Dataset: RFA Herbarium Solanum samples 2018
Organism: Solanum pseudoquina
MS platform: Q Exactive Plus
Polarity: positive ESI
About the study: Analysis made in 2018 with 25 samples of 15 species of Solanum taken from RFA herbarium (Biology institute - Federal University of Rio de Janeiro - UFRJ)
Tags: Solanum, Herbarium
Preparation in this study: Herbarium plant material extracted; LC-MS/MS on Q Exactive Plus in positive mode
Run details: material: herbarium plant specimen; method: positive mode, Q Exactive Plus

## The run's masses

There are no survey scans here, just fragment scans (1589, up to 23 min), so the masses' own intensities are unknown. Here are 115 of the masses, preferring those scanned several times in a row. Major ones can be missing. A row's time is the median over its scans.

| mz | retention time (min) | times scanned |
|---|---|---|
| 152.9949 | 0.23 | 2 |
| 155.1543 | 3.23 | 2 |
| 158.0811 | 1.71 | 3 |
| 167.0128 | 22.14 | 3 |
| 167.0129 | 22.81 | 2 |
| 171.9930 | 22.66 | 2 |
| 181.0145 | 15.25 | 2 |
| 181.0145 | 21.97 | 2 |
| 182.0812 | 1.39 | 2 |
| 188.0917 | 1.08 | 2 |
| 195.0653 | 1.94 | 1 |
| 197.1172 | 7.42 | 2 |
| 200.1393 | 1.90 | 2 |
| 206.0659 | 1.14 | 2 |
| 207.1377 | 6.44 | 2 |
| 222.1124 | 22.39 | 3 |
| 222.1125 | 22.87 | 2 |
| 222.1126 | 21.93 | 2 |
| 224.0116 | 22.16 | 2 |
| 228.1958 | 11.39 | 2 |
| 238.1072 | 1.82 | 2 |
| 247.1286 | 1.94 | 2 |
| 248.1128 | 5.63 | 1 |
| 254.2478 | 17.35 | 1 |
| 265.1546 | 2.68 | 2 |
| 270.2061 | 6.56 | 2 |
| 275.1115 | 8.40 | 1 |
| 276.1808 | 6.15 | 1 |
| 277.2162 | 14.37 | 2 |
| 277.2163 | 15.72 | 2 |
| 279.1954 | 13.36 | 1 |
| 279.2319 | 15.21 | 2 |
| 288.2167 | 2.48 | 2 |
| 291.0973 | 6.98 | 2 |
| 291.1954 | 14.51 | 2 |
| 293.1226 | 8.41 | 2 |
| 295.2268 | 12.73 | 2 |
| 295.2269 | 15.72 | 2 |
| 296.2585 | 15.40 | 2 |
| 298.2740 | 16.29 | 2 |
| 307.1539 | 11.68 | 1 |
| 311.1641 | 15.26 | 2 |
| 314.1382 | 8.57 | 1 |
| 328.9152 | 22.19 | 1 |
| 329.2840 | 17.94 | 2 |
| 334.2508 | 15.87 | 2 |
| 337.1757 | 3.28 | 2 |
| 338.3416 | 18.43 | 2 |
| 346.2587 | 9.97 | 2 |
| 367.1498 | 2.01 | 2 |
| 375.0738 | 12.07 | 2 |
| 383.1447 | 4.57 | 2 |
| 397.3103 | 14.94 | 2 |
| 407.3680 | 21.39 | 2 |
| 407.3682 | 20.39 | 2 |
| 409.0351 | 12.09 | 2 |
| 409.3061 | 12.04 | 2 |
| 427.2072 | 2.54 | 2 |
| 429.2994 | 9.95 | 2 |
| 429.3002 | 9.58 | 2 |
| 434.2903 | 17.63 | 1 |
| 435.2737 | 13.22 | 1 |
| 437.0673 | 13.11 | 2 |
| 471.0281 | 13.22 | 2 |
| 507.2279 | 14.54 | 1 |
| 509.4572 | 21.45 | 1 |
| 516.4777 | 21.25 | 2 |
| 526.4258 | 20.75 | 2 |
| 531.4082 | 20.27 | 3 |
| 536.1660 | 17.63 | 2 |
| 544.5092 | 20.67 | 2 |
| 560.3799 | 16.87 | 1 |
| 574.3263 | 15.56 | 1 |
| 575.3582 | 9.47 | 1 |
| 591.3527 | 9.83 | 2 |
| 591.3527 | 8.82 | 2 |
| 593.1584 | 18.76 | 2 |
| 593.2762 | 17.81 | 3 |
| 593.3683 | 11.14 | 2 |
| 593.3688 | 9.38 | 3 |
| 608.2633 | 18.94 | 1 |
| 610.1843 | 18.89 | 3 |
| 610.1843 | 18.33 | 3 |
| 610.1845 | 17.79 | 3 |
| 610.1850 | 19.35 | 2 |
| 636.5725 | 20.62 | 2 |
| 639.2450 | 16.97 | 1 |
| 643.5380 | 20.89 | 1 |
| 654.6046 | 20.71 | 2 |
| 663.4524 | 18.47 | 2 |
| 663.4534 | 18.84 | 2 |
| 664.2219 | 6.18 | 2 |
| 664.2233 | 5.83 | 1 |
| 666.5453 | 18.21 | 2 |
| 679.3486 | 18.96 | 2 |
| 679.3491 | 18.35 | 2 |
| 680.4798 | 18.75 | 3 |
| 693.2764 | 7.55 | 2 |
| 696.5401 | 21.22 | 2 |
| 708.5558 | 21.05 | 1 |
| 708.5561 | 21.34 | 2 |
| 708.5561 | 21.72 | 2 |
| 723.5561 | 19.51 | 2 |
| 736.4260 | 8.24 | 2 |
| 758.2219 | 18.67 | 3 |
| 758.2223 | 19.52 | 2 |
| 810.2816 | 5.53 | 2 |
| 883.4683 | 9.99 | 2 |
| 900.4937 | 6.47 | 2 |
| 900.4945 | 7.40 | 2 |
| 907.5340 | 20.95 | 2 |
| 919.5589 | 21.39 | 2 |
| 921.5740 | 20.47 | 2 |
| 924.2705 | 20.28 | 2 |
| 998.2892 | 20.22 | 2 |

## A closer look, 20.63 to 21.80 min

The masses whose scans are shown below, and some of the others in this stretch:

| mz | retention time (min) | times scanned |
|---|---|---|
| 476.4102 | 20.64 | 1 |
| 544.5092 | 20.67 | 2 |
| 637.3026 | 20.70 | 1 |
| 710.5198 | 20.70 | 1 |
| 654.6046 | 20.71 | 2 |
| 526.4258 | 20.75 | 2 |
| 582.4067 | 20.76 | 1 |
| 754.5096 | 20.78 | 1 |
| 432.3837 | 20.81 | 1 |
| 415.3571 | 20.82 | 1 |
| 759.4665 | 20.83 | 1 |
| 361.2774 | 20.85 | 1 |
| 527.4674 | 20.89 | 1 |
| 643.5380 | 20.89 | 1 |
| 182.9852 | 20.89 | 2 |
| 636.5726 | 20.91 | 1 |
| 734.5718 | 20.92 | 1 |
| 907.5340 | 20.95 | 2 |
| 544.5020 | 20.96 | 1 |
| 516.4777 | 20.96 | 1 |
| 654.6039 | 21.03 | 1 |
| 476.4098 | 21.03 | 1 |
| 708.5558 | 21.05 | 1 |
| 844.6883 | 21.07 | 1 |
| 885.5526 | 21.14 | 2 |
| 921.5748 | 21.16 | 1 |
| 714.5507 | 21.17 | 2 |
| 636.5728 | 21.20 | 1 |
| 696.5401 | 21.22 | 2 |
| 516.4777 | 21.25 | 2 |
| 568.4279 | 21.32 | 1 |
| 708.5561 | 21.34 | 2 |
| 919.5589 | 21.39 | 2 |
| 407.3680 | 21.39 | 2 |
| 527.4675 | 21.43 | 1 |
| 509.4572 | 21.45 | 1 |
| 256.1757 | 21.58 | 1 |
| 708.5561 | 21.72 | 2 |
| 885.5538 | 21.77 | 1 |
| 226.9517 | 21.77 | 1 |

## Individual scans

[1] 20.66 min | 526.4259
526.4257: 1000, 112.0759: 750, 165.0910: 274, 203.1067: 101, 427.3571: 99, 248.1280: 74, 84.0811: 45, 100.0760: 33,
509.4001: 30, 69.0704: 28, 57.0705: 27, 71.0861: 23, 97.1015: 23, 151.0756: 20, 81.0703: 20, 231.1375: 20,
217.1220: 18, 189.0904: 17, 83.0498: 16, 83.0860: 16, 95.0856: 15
The ion is C34H56NO3+. Estimated probability 0.96.
Assigned peaks:
  84.0811 C5H10N+
  100.0760 C5H10NO+
  112.0759 C6H10NO+
  165.0910 C10H13O2+
  203.1067 C13H15O2+
  248.1280 C14H18NO3+
  427.3571 C29H47O2+ loss of C5H9NO
  526.4257 C34H56NO3+ (precursor)

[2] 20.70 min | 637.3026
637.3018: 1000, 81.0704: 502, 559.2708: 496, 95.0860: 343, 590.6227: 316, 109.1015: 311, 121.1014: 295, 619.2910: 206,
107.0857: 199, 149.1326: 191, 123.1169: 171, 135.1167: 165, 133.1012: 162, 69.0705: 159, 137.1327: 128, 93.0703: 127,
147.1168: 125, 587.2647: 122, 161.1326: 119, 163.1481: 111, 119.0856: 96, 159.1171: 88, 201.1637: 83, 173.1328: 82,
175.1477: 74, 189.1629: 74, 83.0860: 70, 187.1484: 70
Best ion formula, uncertain: C37H41N4O6+. This scan alone may not settle the call. Estimated probability 0.76.
Assigned peaks:
  69.0705 C5H9+
  81.0704 C6H9+
  83.0860 C6H11+
  93.0703 C7H9+
  95.0860 C7H11+
  107.0857 C8H11+
  109.1015 C8H13+
  119.0856 C9H11+
  121.1014 C9H13+
  123.1169 C9H15+
  133.1012 C10H13+
  135.1167 C10H15+
  137.1327 C10H17+
  147.1168 C11H15+
  149.1326 C11H17+
  159.1171 C12H15+
  161.1326 C12H17+
  163.1481 C12H19+
  173.1328 C13H17+
  175.1477 C13H19+
  187.1484 C14H19+
  189.1629 C14H21+
  201.1637 C15H21+
  559.2708 C35H35N4O3+ loss of C2H6O3
  587.2647 C36H35N4O4+
  619.2910 C37H39N4O5+ loss of H2O
  637.3018 C37H41N4O6+ (precursor)

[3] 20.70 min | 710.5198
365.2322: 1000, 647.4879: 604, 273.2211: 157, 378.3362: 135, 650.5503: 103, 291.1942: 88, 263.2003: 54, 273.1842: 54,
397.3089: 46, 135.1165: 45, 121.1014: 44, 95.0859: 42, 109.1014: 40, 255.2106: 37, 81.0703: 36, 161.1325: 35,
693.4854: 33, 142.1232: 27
Ranked ion formulas (unconfirmed): C40H72NO9+ 0.78. Top candidate: [M+H]+ of C40H71NO9. If C40H72NO9+: fragment formulas: 647.4879 C39H67O7+, 378.3362 C24H44NO2+, 365.2322 C21H33O5+, 273.2211 C19H29O+, 273.1842 C18H25O2+, 263.2003 C17H27O2+, 135.1165 C10H15+, 121.1014 C9H13+, 95.0859 C7H11+. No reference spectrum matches.

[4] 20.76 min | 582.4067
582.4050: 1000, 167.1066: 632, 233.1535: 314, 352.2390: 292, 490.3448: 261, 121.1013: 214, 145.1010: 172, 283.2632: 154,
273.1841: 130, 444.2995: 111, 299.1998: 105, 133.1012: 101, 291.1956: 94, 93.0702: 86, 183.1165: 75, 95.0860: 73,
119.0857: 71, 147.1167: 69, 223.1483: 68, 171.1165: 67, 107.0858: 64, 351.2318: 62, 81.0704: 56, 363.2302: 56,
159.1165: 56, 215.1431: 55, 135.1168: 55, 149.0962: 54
By mass alone: 171.1165 C13H15+, 159.1165 C12H15+, 149.0962 C10H13O+, 147.1167 C11H15+, 145.1010 C11H13+, 135.1168 C10H15+, 133.1012 C10H13+, 121.1013 C9H13+, 119.0857 C9H11+, 107.0858 C8H11+, 95.0860 C7H11+, 93.0702 C7H9+, 81.0704 C6H9+. Ranked ion formulas (unconfirmed): C36H57NO3P+ 0.17. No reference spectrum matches.

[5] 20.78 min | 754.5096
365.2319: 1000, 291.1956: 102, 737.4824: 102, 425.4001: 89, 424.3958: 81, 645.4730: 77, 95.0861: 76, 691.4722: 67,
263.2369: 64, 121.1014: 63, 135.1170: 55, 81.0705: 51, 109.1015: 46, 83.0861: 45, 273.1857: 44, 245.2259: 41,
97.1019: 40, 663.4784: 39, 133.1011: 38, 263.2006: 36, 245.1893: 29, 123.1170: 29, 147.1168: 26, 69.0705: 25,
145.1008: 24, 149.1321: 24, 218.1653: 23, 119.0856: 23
Likely formula C41H68O11 ([M+NH4]+, ion C41H72NO11+). Estimated probability 0.74.
Assigned peaks:
  81.0705 C6H9+
  83.0861 C6H11+
  95.0861 C7H11+
  97.1019 C7H13+
  109.1015 C8H13+
  121.1014 C9H13+
  135.1170 C10H15+
  245.2259 C18H29+
  263.2369 C18H31O+
  273.1857 C18H25O2+
  291.1956 C18H27O3+
  365.2319 C21H33O5+
  425.4001 C27H53O3+
  645.4730 C39H65O7+ loss of C2H7NO4
  737.4824 C41H69O11+ loss of NH3

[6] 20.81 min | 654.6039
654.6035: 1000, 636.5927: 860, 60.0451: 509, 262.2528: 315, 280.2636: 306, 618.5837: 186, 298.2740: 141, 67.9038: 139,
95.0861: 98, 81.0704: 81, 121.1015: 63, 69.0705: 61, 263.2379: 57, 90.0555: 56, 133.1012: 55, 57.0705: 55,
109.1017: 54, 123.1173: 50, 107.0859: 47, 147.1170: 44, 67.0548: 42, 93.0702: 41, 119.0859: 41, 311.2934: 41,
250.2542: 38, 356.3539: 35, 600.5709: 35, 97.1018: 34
Likely formula C40H79NO5 ([M+H]+, ion C40H80NO5+). Estimated probability 0.98. Class: Sphingolipids.
Assigned peaks:
  57.0705 C4H9+
  60.0451 C2H6NO+
  67.0548 C5H7+
  69.0705 C5H9+
  81.0704 C6H9+
  90.0555 C3H8NO2+
  93.0702 C7H9+
  95.0861 C7H11+
  97.1018 C7H13+
  107.0859 C8H11+
  109.1017 C8H13+
  119.0859 C9H11+
  121.1015 C9H13+
  123.1173 C9H15+
  133.1012 C10H13+
  147.1170 C11H15+
  262.2528 C18H32N+
  263.2379 C18H31O+
  280.2636 C18H34NO+
  298.2740 C18H36NO2+
  600.5709 C40H74NO2+ loss of 3 H2O
  618.5837 C40H76NO3+ loss of 2 H2O
  636.5927 C40H78NO4+ loss of H2O
  654.6035 C40H80NO5+ (precursor)

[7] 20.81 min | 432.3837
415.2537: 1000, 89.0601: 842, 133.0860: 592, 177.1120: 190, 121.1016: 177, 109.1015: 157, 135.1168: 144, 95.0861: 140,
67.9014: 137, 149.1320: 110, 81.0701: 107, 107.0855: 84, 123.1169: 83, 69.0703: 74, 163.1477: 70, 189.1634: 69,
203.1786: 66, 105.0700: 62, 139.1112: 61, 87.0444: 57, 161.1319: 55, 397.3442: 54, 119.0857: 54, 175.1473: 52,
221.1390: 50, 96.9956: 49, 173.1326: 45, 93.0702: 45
The ion is C28H50NO2+. This ion alone may not settle the call.

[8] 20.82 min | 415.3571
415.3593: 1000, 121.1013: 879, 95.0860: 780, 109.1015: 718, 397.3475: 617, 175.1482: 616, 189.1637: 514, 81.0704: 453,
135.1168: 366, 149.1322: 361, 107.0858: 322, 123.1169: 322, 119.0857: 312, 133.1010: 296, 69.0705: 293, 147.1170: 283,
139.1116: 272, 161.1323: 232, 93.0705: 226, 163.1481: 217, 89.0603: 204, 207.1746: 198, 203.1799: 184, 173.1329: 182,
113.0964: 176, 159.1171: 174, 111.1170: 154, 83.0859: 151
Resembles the [M+H-H2O]+ spectrum of Panaxadiol (CC1(C)CCCC(C)(C2CCC3(C)C2C(O)CC2C4(C)CCC(O)C(C)(C)C4CCC23C)O1, m/z 443.3884); the precursor differs by -C2H4. That gives C28H47O2+. The scaffold is a hypothesis.
Assigned peaks:
  69.0705 C5H9+
  81.0704 C6H9+
  83.0859 C6H11+
  93.0705 C7H9+
  95.0860 C7H11+
  107.0858 C8H11+
  109.1015 C8H13+
  111.1170 C8H15+
  119.0857 C9H11+
  121.1013 C9H13+
  123.1169 C9H15+
  133.1010 C10H13+
  135.1168 C10H15+
  139.1116 C9H15O+
  147.1170 C11H15+
  149.1322 C11H17+
  159.1171 C12H15+
  161.1323 C12H17+
  163.1481 C12H19+
  173.1329 C13H17+
  175.1482 C13H19+
  189.1637 C14H21+
  203.1799 C15H23+
  207.1746 C14H23O+
  397.3475 C28H45O+ loss of H2O
  415.3593 C28H47O2+ (precursor)

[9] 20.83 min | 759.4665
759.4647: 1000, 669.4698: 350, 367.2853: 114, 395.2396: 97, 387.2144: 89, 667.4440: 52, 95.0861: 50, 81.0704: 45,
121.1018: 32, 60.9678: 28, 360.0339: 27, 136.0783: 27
Comes out with scan 5, and together they fit one molecule, C41H68O11, as [M+NH4]+ there and [M+Na]+ here. That would make the ion C41H68NaO11+.
Assigned peaks:
  81.0704 C6H9+
  95.0861 C7H11+
  121.1018 C9H13+
  367.2853 C22H39O4+
  387.2144 C21H32NaO5+
  395.2396 C20H36NaO6+
  669.4698 C39H66NaO7+ loss of C2H2O4
  759.4647 C41H68NaO11+ (precursor)

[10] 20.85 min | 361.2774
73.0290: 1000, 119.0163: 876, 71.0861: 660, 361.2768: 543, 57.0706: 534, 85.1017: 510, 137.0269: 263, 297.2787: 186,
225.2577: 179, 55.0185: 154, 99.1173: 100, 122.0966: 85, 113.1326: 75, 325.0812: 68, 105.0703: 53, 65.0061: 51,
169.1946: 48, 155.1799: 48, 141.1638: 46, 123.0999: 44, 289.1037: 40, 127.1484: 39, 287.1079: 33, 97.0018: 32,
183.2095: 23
Likely formula C20H40O3S ([M+H]+, ion C20H41O3S+). Estimated probability 0.88. Class: Fatty Acyls.
Assigned peaks:
  55.0185 C3H3O+
  57.0706 C4H9+
  65.0061 CH5OS+
  71.0861 C5H11+
  73.0290 C3H5O2+
  85.1017 C6H13+
  99.1173 C7H15+
  105.0703 C8H9+
  113.1326 C8H17+
  119.0163 C4H7O2S+
  137.0269 C4H9O3S+
  141.1638 C10H21+
  155.1799 C11H23+
  169.1946 C12H25+ loss of C8H16O3S
  225.2577 C16H33+ loss of C4H8O3S
  297.2787 C19H37O2+ loss of CH4OS
  361.2768 C20H41O3S+ (precursor)

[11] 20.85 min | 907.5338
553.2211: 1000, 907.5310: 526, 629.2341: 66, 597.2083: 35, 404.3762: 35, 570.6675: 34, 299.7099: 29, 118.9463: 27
Best ion formula, uncertain: C55H72N4NaO6+. Estimated probability 0.63.
Assigned peaks:
  553.2211 C33H30N4NaO3+
  907.5310 C55H72N4NaO6+ (precursor)

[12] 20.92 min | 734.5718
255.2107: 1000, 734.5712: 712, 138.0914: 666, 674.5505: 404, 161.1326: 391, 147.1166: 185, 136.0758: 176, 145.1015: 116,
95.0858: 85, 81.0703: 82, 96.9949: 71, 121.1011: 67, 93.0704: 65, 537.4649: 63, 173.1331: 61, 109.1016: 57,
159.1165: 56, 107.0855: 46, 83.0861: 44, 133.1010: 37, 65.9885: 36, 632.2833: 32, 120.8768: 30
Best ion formula, uncertain: C47H76NO5+. Estimated probability 0.55.
Assigned peaks:
  81.0703 C6H9+
  83.0861 C6H11+
  93.0704 C7H9+
  95.0858 C7H11+
  107.0855 C8H11+
  109.1016 C8H13+
  121.1011 C9H13+
  136.0758 C8H10NO+
  138.0914 C8H12NO+
  145.1015 C11H13+
  147.1166 C11H15+
  159.1165 C12H15+
  161.1326 C12H17+
  173.1331 C13H17+
  255.2107 C19H27+
  674.5505 C45H72NO3+ loss of C2H4O2
  734.5712 C47H76NO5+ (precursor)

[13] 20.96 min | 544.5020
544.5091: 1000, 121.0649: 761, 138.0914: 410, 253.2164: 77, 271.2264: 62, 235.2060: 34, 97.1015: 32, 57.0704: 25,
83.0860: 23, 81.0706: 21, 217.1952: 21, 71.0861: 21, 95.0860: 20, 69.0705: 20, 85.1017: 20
By mass alone: 138.0914 C8H12NO+, 121.0649 C8H9O+. No formula scored well. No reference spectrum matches.

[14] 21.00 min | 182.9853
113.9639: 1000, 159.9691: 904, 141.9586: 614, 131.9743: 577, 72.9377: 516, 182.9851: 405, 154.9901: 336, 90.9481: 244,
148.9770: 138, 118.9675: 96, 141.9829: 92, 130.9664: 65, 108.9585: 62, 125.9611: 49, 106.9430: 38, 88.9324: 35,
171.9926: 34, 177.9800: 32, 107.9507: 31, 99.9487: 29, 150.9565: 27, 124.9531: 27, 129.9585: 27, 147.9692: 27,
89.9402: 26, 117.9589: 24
Likely inorganic or metal-containing ion. Estimated probability 0.80.

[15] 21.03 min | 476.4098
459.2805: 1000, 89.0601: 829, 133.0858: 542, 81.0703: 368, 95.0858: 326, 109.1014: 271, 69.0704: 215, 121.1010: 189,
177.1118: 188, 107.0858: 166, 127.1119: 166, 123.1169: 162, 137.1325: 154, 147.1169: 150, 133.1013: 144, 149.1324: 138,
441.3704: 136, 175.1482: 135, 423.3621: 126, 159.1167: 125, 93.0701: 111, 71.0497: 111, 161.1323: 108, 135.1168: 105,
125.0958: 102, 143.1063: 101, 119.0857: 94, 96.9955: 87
Likely formula C30H50O3 ([M+NH4]+, ion C30H54NO3+). Estimated probability 0.80.
Assigned peaks:
  69.0704 C5H9+
  71.0497 C4H7O+
  81.0703 C6H9+
  93.0701 C7H9+
  95.0858 C7H11+
  107.0858 C8H11+
  109.1014 C8H13+
  119.0857 C9H11+
  121.1010 C9H13+
  123.1169 C9H15+
  125.0958 C8H13O+
  127.1119 C8H15O+
  133.1013 C10H13+
  135.1168 C10H15+
  137.1325 C10H17+
  143.1063 C8H15O2+
  147.1169 C11H15+
  149.1324 C11H17+
  159.1167 C12H15+
  161.1323 C12H17+
  175.1482 C13H19+
  423.3621 C30H47O+ loss of 2 H2O + NH3

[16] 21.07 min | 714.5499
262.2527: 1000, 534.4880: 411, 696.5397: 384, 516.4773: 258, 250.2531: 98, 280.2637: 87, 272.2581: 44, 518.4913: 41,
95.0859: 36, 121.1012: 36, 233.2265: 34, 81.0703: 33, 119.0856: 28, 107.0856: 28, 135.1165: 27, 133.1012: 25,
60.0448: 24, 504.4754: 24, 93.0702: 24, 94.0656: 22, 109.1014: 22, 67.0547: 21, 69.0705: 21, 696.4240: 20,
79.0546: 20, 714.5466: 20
Likely formula C40H75NO9 ([M+H]+, ion C40H76NO9+). Estimated probability 0.97.
Assigned peaks:
  250.2531 C17H32N+
  262.2527 C18H32N+
  272.2581 C16H34NO2+
  280.2637 C18H34NO+
  516.4773 C34H62NO2+ loss of C6H14O7
  534.4880 C34H64NO3+ loss of C6H12O6
  696.5397 C40H74NO8+ loss of H2O
  714.5466 C40H76NO9+ (precursor)

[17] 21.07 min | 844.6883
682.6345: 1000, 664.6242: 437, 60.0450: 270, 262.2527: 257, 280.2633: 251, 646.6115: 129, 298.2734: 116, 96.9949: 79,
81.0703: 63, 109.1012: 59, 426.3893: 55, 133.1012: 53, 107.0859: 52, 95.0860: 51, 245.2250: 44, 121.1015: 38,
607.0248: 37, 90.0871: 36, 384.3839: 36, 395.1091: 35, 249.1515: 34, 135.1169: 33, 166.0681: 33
A weak lead: HexCer 42:1;O4, C48H93NO10, [M+H]+. Estimated probability 0.52.
Assigned peaks:
  60.0450 C2H6NO+
  81.0703 C6H9+
  95.0860 C7H11+
  107.0859 C8H11+
  109.1012 C8H13+
  133.1012 C10H13+
  262.2527 C18H32N+
  280.2633 C18H34NO+
  298.2734 C18H36NO2+
  646.6115 C42H80NO3+ loss of C6H14O7
  664.6242 C42H82NO4+ loss of C6H12O6
  682.6345 C42H84NO5+ loss of C6H10O5

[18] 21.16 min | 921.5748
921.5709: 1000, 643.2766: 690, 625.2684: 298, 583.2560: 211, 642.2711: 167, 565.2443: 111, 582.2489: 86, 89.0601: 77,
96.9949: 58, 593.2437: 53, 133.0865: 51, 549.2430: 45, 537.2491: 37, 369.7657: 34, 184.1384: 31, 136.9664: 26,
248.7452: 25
Best ion formula, uncertain: C55H77N4O8+. Estimated probability 0.57.
Assigned peaks:
  565.2443 C33H33N4O5+
  582.2489 C35H36NO7+
  583.2560 C33H35N4O6+
  625.2684 C37H39NO8+•
  643.2766 C35H39N4O8+
  921.5709 C55H77N4O8+ (precursor)

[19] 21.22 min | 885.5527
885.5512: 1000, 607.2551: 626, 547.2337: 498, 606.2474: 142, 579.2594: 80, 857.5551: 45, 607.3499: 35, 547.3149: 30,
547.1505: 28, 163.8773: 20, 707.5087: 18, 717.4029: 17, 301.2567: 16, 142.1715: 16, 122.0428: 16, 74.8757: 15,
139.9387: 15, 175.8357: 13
[M+H]+ of C55H72N4O6; a weak lead is Pheophytin-b, C=Cc1c(C)c2cc3nc(c4c5[nH]c(cc6nc(cc1[nH]2)C(C=O)=C6CC)c(C)c5C(=O)C4C(=O)OC)C(CCC(=O)OCC=C(C)CCCC(C)CCCC(C)CCCC(C)C)C3C or something close to it. Estimated probability 0.65.
Assigned peaks:
  547.2337 C33H31N4O4+
  579.2594 C34H35N4O5+
  606.2474 C35H34N4O6+•
  607.2551 C35H35N4O6+
  607.3499 C34H47N4O6+
  885.5512 C55H73N4O6+ (precursor)

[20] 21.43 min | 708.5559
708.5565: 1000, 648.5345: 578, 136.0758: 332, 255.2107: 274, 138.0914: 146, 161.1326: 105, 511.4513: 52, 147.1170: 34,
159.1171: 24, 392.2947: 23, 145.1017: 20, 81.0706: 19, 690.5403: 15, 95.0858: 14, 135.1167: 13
Mass differences fit C2H4O2 to 648.5345. Ranked ion formulas (unconfirmed): C45H74NO5+ 0.83. If C45H74NO5+: fragments: 648.5345 C43H70NO3+, 511.4513 C35H59O2+, 255.2107 C19H27+, 161.1326 C12H17+, 159.1171 C12H15+, 147.1170 C11H15+. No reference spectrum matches.

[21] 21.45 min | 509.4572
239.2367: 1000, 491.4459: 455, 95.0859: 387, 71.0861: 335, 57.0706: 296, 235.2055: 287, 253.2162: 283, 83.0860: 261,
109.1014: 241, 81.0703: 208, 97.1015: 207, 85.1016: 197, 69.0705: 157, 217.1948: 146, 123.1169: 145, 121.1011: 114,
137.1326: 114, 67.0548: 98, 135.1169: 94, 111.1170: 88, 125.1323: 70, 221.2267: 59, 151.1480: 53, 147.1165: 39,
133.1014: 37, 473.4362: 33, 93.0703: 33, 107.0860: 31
The ion is C32H61O4+. Estimated probability 0.98.
Assigned peaks:
  57.0706 C4H9+
  67.0548 C5H7+
  69.0705 C5H9+
  71.0861 C5H11+
  81.0703 C6H9+
  83.0860 C6H11+
  85.1016 C6H13+
  95.0859 C7H11+
  97.1015 C7H13+
  109.1014 C8H13+
  111.1170 C8H15+
  121.1011 C9H13+
  123.1169 C9H15+
  125.1323 C9H17+
  135.1169 C10H15+
  137.1326 C10H17+
  151.1480 C11H19+
  217.1948 C16H25+
  221.2267 C16H29+
  235.2055 C16H27O+
  239.2367 C16H31O+
  253.2162 C16H29O2+
  491.4459 C32H59O3+ loss of H2O

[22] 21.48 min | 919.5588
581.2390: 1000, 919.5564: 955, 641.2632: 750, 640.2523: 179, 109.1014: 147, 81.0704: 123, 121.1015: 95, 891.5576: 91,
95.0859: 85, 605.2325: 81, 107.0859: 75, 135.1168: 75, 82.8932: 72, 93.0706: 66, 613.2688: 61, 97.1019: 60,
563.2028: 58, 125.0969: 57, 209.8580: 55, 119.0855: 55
Likely formula C55H74N4O8 ([M+H]+, ion C55H75N4O8+). Estimated probability 0.78.
Assigned peaks:
  81.0704 C6H9+
  93.0706 C7H9+
  95.0859 C7H11+
  97.1019 C7H13+
  107.0859 C8H11+
  109.1014 C8H13+
  119.0855 C9H11+
  121.1015 C9H13+
  125.0969 C8H13O+
  135.1168 C10H15+
  581.2390 C33H33N4O6+
  640.2523 C35H36N4O8+•
  919.5564 C55H75N4O8+ (precursor)
Chance of each structure for C55H74N4O8 [M+H]+:
  CCC1=C(C=O)c2cc3[nH]c(cc4nc(c5c6[nH]c(cc1n2)c(C)c6C(=O)C5C(=O)OC)C(CCC(=O)OCC=C(C)CCCC(C)CCCC(C)CCCC(C)C)C4C)c(C)c3C(O)CO (in silico): 12%
  CCC1=C(C)C2=CC3=NC(=C(C)C3=C(C)O)C=C3NC(=C4C5=NC(=CC1=N2)C(C)=C5C(=O)OC4(O)C(=O)OC)C(CCC(=O)OCC=C(C)CCCC(C)CCCC(C)CCCC(C)C)C3C: 6%
  not listed: 82%

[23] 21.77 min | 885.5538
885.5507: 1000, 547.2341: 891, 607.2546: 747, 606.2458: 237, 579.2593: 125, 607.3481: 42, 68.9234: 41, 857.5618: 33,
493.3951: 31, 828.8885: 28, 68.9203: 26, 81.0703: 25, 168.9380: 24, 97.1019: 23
[M+H]+ of C55H72N4O6; a weak lead is Pheophytin-b, C=Cc1c(C)c2cc3nc(c4c5[nH]c(cc6nc(cc1[nH]2)C(C=O)=C6CC)c(C)c5C(=O)C4C(=O)OC)C(CCC(=O)OCC=C(C)CCCC(C)CCCC(C)CCCC(C)C)C3C or something close to it. Estimated probability 0.66.
Assigned peaks:
  547.2341 C33H31N4O4+
  579.2593 C34H35N4O5+
  606.2458 C35H34N4O6+•
  607.2546 C35H35N4O6+
  607.3481 C34H47N4O6+
  885.5507 C55H73N4O6+ (precursor)

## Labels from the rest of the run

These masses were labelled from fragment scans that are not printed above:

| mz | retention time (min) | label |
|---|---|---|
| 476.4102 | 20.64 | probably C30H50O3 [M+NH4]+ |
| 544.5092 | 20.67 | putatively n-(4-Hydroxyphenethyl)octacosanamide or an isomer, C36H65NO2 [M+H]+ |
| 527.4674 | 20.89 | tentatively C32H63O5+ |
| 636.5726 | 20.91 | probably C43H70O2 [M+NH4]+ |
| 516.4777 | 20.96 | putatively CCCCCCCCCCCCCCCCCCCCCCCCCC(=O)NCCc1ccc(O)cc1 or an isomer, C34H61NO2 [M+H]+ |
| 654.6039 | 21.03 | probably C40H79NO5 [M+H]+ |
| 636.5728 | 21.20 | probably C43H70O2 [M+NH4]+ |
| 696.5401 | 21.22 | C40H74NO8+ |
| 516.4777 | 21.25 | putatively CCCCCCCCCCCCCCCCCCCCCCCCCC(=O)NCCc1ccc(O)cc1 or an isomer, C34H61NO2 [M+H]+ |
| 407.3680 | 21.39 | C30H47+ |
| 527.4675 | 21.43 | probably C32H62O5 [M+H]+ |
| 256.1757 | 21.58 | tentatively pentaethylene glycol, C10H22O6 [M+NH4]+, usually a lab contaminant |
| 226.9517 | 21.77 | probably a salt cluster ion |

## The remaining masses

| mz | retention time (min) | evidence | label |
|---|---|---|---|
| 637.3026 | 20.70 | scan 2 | tentatively C37H41N4O6+ |
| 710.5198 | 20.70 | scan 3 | unlabelled |
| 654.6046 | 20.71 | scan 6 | probably C40H79NO5 [M+H]+ |
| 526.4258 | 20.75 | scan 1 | C34H56NO3+ |
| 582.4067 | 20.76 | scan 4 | unlabelled |
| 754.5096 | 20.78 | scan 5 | probably C41H68O11 [M+NH4]+ |
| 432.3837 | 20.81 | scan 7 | probably C28H50NO2+ |
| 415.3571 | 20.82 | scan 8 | C28H47O2+ |
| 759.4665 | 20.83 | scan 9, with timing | probably [M+Na]+ of the molecule that gives 754.5096 (C41H68O11) |
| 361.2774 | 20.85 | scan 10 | probably C20H40O3S [M+H]+ |
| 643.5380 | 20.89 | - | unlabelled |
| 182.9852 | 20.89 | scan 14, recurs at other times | probably an inorganic or metal-containing ion (perhaps background, or a peak's tail) |
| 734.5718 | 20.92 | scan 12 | tentatively C47H76NO5+ |
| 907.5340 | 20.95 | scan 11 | tentatively C55H72N4NaO6+ |
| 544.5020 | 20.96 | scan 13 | unlabelled |
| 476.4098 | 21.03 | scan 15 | probably C30H50O3 [M+NH4]+ |
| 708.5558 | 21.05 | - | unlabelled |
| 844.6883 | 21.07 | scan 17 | tentatively HexCer 42:1;O4, C48H93NO10 [M+H]+ |
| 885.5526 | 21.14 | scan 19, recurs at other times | tentatively Pheophytin-b or an isomer, C55H72N4O6 [M+H]+ (perhaps background, or a peak's tail) |
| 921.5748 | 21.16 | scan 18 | tentatively C55H77N4O8+ |
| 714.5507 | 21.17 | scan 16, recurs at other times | probably C40H75NO9 [M+H]+ (perhaps background, or a peak's tail) |
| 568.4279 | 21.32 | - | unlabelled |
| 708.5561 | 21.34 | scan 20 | unlabelled |
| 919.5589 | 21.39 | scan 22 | probably C55H74N4O8 [M+H]+ |
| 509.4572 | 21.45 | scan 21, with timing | probably [M+H-H2O]+ of the molecule that gives 527.4675 (C32H62O5) |
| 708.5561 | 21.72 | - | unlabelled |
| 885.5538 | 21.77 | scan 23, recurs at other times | tentatively Pheophytin-b or an isomer, C55H72N4O6 [M+H]+ (perhaps background, or a peak's tail) |

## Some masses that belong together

- At 20.78 min, 2 masses probably come from one molecule, C41H68O11: 754.5096 [M+NH4]+ and 759.4665 [M+Na]+.
- At 21.43 min, 2 masses probably come from one molecule, C32H62O5: 527.4675 [M+H]+ and 509.4572 [M+H-H2O]+.